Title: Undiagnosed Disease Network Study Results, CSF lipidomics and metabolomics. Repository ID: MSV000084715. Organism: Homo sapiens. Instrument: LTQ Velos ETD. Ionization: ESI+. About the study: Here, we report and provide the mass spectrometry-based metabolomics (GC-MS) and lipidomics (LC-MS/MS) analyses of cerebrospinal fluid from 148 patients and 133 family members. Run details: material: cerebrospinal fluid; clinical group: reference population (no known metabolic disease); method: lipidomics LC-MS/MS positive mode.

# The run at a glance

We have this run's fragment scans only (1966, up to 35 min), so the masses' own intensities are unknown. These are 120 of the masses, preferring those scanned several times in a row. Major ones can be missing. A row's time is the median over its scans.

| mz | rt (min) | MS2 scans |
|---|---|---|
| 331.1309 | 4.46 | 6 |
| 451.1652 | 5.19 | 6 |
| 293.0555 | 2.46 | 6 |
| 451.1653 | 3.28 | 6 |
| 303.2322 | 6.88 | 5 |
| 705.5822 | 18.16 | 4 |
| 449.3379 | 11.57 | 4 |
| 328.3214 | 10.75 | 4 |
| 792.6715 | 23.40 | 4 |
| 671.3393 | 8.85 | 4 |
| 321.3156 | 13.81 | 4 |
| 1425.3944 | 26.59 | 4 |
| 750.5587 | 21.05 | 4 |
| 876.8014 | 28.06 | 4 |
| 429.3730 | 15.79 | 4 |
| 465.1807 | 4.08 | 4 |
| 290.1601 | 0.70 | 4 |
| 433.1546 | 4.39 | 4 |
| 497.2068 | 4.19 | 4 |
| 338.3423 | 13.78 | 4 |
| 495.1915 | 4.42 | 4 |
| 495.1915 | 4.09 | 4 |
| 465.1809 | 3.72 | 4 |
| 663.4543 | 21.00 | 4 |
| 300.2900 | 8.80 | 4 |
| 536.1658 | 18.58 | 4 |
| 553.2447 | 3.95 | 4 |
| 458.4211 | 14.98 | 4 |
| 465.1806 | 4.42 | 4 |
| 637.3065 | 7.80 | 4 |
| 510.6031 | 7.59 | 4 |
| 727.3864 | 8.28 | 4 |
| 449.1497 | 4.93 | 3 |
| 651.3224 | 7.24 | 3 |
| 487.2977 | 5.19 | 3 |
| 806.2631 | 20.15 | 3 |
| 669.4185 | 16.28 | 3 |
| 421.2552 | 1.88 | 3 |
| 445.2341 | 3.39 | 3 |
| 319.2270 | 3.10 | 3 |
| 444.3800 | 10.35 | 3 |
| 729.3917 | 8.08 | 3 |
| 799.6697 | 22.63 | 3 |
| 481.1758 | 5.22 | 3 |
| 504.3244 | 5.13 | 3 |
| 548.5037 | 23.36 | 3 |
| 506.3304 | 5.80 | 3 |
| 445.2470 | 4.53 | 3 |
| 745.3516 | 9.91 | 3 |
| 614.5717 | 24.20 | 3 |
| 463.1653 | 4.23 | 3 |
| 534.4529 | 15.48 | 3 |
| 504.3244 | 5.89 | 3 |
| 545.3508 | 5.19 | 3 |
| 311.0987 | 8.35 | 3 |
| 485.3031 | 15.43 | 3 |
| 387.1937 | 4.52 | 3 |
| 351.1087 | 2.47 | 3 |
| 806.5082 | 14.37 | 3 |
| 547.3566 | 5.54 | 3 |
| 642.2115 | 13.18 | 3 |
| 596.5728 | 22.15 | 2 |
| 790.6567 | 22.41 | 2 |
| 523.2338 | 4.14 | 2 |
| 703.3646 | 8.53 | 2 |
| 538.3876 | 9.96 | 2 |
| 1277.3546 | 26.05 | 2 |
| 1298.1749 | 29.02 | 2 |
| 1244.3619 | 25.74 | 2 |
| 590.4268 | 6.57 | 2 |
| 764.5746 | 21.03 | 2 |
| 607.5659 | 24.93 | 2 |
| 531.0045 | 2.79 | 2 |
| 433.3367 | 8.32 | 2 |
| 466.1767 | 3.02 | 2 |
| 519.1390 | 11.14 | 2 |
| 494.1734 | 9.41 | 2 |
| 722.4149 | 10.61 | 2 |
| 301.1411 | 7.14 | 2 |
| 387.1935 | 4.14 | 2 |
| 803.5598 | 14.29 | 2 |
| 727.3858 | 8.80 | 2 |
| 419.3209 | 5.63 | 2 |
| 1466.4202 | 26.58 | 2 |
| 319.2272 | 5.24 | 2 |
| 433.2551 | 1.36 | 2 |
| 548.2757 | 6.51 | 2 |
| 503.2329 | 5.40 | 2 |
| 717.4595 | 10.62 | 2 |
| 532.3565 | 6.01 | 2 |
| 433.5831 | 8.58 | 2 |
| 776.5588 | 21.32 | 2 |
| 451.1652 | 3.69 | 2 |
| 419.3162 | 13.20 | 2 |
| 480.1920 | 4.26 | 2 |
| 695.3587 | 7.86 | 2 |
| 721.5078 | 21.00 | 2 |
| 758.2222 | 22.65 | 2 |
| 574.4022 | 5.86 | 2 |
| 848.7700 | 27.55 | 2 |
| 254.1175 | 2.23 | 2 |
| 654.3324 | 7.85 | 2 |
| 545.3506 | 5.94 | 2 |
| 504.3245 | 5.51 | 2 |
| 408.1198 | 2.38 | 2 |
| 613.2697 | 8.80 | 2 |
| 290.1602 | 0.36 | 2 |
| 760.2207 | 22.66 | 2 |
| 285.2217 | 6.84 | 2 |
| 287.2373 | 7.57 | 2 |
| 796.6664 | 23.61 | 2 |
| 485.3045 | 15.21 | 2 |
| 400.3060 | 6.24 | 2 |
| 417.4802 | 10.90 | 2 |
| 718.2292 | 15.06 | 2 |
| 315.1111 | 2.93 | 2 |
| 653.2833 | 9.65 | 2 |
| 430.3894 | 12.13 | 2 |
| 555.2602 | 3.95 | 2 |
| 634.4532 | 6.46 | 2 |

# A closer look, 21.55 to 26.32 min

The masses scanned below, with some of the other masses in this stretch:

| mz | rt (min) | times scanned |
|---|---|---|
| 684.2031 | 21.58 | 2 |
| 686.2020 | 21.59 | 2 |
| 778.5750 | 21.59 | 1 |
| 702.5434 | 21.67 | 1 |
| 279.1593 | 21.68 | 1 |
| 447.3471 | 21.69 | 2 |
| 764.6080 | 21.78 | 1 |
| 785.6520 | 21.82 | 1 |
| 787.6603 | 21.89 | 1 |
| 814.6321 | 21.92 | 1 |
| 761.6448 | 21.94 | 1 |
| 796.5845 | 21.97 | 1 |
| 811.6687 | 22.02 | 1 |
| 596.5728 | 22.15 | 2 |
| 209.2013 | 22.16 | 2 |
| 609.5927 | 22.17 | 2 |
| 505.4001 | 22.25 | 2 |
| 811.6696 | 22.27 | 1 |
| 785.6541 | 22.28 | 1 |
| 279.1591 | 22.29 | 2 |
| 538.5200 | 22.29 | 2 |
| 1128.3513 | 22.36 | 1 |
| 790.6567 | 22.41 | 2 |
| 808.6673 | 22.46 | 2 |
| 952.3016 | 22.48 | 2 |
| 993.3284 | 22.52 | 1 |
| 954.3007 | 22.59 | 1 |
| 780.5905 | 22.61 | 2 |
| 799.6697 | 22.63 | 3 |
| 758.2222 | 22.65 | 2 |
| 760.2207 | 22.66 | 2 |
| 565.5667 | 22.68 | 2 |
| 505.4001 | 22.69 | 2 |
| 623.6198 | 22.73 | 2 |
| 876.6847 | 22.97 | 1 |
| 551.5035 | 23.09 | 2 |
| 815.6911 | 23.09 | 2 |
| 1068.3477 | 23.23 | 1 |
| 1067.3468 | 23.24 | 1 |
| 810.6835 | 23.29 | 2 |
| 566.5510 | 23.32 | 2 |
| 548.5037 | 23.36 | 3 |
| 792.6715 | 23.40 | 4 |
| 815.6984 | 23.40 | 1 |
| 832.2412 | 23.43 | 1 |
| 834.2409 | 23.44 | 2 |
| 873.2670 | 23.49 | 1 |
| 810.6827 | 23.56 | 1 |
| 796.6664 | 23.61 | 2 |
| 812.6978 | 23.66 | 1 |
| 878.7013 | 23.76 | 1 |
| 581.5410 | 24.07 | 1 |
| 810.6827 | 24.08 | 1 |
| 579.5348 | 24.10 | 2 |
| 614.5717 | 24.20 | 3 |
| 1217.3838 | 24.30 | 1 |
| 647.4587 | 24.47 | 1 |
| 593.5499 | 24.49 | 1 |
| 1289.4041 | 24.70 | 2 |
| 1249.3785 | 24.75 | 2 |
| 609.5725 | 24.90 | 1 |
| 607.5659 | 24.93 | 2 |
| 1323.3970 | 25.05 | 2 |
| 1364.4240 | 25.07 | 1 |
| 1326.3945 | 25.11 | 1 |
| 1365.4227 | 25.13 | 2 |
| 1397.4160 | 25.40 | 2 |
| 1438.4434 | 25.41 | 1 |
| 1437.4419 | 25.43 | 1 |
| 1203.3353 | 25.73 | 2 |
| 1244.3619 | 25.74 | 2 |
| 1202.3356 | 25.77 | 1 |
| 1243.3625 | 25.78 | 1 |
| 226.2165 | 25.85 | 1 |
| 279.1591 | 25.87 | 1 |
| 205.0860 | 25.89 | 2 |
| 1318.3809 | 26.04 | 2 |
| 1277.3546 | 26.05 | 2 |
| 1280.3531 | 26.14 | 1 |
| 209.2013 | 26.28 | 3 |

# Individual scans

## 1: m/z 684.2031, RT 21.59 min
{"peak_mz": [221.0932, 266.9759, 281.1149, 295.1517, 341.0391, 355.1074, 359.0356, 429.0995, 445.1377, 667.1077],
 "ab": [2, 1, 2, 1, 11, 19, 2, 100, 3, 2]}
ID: Likely siloxane background ion. A better scan would help confirm this.

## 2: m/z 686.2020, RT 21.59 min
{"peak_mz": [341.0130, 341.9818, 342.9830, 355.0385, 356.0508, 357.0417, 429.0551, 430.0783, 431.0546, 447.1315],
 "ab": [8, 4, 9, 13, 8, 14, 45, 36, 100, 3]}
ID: Likely siloxane background ion. A better scan would help confirm this.

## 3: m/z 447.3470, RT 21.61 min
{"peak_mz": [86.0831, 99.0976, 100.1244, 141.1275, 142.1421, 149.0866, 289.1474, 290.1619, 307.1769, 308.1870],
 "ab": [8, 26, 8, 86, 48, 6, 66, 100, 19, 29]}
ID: Tentative composition C28H47O4+. Much of the strong signal is not assigned to this ion.

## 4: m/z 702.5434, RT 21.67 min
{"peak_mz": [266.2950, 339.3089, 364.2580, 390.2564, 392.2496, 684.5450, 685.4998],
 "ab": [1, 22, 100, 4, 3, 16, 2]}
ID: Tentative composition C39H77NO7P+. A better scan would help confirm this.

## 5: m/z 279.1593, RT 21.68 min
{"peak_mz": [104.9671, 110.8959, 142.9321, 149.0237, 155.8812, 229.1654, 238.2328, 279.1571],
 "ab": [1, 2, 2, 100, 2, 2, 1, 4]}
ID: Ion C16H23O4+, likely [M+H]+ of C16H22O4; structure open. Class: Benzene and substituted derivatives.
Assigned peaks: 279.1571 C16H23O4+ precursor | 149.0237 C8H5O3+

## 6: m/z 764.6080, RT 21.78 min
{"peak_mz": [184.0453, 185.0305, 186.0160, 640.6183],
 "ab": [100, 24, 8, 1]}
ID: Tentative composition C42H85NO8P+. The selected precursor is its M+2 isotope peak.

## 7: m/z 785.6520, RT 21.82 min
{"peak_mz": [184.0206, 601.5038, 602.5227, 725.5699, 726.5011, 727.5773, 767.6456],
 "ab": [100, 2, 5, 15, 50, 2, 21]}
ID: Tentative composition C45H90N2O6P+. Much of the strong signal is not assigned to this ion.

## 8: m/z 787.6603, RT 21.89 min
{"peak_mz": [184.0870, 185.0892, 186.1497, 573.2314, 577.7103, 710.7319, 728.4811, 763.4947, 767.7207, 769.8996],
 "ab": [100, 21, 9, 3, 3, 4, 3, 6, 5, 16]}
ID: Probably SM 40:2;O2, C45H89N2O6P, as [M+H]+. The selected precursor is its M+2 isotope peak.

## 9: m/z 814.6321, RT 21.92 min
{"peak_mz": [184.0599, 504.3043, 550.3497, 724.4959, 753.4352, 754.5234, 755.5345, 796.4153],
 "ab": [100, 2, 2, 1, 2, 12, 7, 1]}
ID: Tentative composition C46H89NO8P+. A better scan would help confirm this.
Assigned peaks: 184.0599 C8H10NO4+

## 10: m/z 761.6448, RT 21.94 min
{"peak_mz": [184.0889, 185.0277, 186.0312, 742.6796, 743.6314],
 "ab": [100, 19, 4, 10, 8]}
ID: Tentative composition C43H88N2O6P+. The selected precursor is its M+2 isotope peak.

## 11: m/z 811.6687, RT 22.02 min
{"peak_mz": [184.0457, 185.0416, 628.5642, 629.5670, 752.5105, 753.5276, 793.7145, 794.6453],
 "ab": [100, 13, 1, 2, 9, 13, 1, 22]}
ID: Tentative composition C47H92N2O6P+. A better scan would help confirm this. Much of the strong signal is not assigned to this ion.

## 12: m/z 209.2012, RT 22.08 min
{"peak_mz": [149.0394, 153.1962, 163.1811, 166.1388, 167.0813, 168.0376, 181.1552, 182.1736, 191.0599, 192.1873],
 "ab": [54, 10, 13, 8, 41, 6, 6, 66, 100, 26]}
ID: The ion is C13H25N2+. A better scan would help confirm this.

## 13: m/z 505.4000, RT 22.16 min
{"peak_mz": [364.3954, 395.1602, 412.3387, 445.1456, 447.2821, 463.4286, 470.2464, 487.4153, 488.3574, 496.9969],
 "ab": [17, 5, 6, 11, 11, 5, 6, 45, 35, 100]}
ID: Tentative composition C30H53N2O4+. A better scan would help confirm this.

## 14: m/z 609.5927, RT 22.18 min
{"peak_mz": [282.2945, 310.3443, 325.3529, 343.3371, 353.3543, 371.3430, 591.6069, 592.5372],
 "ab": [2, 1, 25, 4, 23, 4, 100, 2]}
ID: The ion is C38H77N2O3+. A better scan would help confirm this. Much of the strong signal is not assigned to this ion.

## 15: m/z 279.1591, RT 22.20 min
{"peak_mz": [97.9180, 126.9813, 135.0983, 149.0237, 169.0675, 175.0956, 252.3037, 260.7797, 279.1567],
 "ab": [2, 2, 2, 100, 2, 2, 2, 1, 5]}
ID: Ion C16H23O4+, likely [M+H]+ of C16H22O4; structure open. Class: Benzene and substituted derivatives.
Assigned peaks: 279.1567 C16H23O4+ precursor | 149.0237 C8H5O3+

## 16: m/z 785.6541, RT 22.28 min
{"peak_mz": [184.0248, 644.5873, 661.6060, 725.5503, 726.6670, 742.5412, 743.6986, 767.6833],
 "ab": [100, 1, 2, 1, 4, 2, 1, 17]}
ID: Tentative composition C45H90N2O6P+.

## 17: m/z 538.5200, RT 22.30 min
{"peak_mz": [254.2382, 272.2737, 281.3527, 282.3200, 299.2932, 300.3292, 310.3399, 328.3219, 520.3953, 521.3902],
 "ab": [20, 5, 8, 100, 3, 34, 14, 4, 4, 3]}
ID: Tentative composition C34H68NO3+. Much of the strong signal is not assigned to this ion.

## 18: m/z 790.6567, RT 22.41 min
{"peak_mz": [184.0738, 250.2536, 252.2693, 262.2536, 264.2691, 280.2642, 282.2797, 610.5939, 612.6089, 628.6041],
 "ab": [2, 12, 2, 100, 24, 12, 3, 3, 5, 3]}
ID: A weak lead: HexCer 42:3;O2, C48H89NO8, [M+H-H2O]+.
Assigned peaks: 612.6089 C42H78NO+ | 280.2642 C18H34NO+ | 264.2691 C18H34N+ | 262.2536 C18H32N+ | 250.2536 C17H32N+

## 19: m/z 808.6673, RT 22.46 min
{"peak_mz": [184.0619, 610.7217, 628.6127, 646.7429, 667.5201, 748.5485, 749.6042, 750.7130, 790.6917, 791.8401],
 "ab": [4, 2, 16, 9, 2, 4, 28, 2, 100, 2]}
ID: The ion is C48H90NO8+. A better scan would help confirm this. Much of the strong signal is not assigned to this ion.

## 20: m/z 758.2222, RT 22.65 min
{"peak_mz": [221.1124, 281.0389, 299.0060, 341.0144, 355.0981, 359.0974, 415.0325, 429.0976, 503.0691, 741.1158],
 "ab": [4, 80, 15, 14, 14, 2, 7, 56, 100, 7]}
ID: Likely siloxane background ion. A better scan would help confirm this.

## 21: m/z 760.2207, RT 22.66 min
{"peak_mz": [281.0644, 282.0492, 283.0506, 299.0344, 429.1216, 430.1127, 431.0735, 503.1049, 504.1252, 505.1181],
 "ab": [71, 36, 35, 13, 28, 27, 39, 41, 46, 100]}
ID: Likely siloxane background ion. A better scan would help confirm this.

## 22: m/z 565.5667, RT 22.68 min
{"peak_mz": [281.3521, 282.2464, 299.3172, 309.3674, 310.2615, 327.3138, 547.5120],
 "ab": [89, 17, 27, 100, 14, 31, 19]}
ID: The ion is C36H73N2O2+. A better scan would help confirm this. Much of the strong signal is not assigned to this ion.

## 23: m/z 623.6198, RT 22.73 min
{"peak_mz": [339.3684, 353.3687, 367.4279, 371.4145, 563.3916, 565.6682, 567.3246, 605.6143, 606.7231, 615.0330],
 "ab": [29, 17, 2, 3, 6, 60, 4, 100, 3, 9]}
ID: Likely inorganic or metal-containing ion. A better scan would help confirm this.

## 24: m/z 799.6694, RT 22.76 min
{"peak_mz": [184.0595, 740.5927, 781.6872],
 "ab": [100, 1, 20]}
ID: The ion is C46H92N2O6P+. A better scan would help confirm this.

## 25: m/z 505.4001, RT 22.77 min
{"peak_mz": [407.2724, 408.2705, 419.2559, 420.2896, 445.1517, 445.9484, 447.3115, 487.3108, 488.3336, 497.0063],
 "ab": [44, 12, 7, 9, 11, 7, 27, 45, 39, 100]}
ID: Tentative composition C30H53N2O4+. A better scan would help confirm this. Much of the strong signal is not assigned to this ion.

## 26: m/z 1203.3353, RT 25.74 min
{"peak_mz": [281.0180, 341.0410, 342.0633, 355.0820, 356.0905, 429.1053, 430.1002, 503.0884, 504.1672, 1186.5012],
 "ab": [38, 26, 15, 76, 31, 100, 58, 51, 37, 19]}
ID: Likely siloxane background ion. A better scan would help confirm this.

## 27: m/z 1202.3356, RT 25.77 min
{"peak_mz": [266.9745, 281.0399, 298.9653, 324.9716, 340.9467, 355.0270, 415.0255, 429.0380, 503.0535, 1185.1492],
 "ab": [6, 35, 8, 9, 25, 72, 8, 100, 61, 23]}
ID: Likely siloxane background ion. A better scan would help confirm this.

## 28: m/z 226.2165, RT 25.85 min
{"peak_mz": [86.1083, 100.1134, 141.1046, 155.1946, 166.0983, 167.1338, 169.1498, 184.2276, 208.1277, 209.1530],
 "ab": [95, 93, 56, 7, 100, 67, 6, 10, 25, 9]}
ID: Tentative composition C14H28NO+. A better scan would help confirm this.

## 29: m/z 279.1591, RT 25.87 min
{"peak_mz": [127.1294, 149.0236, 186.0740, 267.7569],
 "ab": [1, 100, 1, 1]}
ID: Ion C16H23O4+, likely [M+H]+ of C16H22O4; structure open. Class: Benzene and substituted derivatives.
Assigned peaks: 149.0236 C8H5O3+

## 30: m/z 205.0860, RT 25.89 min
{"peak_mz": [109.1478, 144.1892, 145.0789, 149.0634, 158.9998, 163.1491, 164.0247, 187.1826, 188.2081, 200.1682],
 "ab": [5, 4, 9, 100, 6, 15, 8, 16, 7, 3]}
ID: Tentative composition C12H13O3+. A better scan would help confirm this. Much of the strong signal is not assigned to this ion.

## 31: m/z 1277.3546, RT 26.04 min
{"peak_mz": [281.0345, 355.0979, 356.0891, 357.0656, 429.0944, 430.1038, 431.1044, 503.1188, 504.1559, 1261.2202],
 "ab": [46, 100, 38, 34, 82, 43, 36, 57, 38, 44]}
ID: Likely siloxane background ion. A better scan would help confirm this.

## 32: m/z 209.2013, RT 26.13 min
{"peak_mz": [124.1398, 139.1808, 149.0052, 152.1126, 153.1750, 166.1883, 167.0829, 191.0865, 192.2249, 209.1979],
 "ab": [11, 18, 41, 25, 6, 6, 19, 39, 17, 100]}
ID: The ion is C13H25N2+. A better scan would help confirm this.

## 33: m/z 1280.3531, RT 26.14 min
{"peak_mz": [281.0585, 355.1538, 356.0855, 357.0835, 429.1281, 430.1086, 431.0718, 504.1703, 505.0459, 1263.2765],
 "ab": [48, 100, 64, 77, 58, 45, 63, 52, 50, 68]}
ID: Likely siloxane background ion. A better scan would help confirm this.

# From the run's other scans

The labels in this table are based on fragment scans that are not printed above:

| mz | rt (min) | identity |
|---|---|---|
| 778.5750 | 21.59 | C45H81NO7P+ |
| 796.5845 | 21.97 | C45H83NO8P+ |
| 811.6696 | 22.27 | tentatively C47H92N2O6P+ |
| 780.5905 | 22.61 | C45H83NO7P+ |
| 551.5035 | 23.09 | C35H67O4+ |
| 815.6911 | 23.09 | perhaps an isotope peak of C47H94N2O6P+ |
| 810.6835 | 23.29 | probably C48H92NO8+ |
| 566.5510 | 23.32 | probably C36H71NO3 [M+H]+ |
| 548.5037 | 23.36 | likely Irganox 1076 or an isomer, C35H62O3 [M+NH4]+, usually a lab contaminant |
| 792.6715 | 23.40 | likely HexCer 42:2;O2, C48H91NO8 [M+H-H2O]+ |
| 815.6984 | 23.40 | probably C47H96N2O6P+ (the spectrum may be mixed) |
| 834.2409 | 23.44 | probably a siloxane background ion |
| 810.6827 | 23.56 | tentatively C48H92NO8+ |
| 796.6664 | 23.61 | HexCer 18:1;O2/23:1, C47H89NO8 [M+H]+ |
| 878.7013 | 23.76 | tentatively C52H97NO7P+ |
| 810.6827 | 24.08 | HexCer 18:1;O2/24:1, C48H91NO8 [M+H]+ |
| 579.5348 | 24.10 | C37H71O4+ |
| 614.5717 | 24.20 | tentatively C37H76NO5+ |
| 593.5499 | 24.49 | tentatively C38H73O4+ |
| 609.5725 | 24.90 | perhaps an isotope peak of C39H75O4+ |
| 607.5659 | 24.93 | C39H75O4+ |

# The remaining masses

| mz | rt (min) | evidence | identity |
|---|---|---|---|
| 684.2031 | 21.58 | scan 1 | probably a siloxane background ion |
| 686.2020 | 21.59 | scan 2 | probably a siloxane background ion |
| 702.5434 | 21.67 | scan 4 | tentatively C39H77NO7P+ |
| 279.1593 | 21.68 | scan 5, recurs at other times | probably C16H22O4 [M+H]+ (perhaps background, or a peak's tail) |
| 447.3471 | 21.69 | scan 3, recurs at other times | tentatively C28H47O4+ (the spectrum may be mixed) (perhaps background, or a peak's tail) |
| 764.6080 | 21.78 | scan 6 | perhaps an isotope peak of C42H85NO8P+ |
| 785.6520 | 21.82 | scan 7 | tentatively C45H90N2O6P+ (the spectrum may be mixed) |
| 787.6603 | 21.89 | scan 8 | perhaps an isotope peak of C45H90N2O6P+ |
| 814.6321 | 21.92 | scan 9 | tentatively C46H89NO8P+ |
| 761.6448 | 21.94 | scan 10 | perhaps an isotope peak of C43H88N2O6P+ |
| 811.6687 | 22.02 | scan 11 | tentatively C47H92N2O6P+ (the spectrum may be mixed) |
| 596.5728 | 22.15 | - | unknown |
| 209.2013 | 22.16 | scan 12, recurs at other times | probably C13H25N2+ (perhaps background, or a peak's tail) |
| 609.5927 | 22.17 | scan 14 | probably C38H77N2O3+ (the spectrum may be mixed) |
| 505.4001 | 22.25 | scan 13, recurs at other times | tentatively C30H53N2O4+ (perhaps background, or a peak's tail) |
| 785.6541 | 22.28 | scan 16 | tentatively C45H90N2O6P+ |
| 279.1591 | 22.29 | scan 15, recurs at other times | probably C16H22O4 [M+H]+ (perhaps background, or a peak's tail) |
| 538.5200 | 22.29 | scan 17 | tentatively C34H68NO3+ (the spectrum may be mixed) |
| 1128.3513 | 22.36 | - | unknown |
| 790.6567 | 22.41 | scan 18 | tentatively HexCer 42:3;O2, C48H89NO8 [M+H-H2O]+ |
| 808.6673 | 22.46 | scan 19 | probably C48H90NO8+ (the spectrum may be mixed) |
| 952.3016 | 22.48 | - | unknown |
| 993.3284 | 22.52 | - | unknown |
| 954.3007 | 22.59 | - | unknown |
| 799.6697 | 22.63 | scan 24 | probably C46H92N2O6P+ |
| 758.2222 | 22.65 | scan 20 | probably a siloxane background ion |
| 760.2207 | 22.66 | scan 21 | probably a siloxane background ion |
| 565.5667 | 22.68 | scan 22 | probably C36H73N2O2+ (the spectrum may be mixed) |
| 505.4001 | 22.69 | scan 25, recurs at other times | tentatively C30H53N2O4+ (the spectrum may be mixed) (perhaps background, or a peak's tail) |
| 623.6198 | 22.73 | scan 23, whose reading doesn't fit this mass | unknown |
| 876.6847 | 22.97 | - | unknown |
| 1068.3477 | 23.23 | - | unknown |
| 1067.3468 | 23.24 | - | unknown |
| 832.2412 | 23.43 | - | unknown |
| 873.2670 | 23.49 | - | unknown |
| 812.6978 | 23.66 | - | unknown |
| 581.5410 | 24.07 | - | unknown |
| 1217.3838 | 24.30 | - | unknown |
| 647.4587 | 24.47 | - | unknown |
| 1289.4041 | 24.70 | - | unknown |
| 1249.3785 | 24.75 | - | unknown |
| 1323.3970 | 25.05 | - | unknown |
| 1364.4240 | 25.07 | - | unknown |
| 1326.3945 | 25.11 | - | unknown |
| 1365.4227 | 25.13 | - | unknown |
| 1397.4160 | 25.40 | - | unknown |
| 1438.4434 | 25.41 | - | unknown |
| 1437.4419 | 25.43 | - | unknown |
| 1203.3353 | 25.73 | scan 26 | probably a siloxane background ion |
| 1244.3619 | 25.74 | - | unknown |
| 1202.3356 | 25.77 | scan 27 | probably a siloxane background ion |
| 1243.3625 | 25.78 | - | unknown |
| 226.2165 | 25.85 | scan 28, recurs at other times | tentatively C14H28NO+ (perhaps background, or a peak's tail) |
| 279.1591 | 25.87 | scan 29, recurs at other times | probably C16H22O4 [M+H]+ (perhaps background, or a peak's tail) |
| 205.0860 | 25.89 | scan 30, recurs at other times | tentatively C12H13O3+ (the spectrum may be mixed) (perhaps background, or a peak's tail) |
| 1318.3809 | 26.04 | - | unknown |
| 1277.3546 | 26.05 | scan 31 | probably a siloxane background ion |
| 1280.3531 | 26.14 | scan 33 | probably a siloxane background ion |
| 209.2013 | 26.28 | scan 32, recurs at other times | probably C13H25N2+ (perhaps background, or a peak's tail) |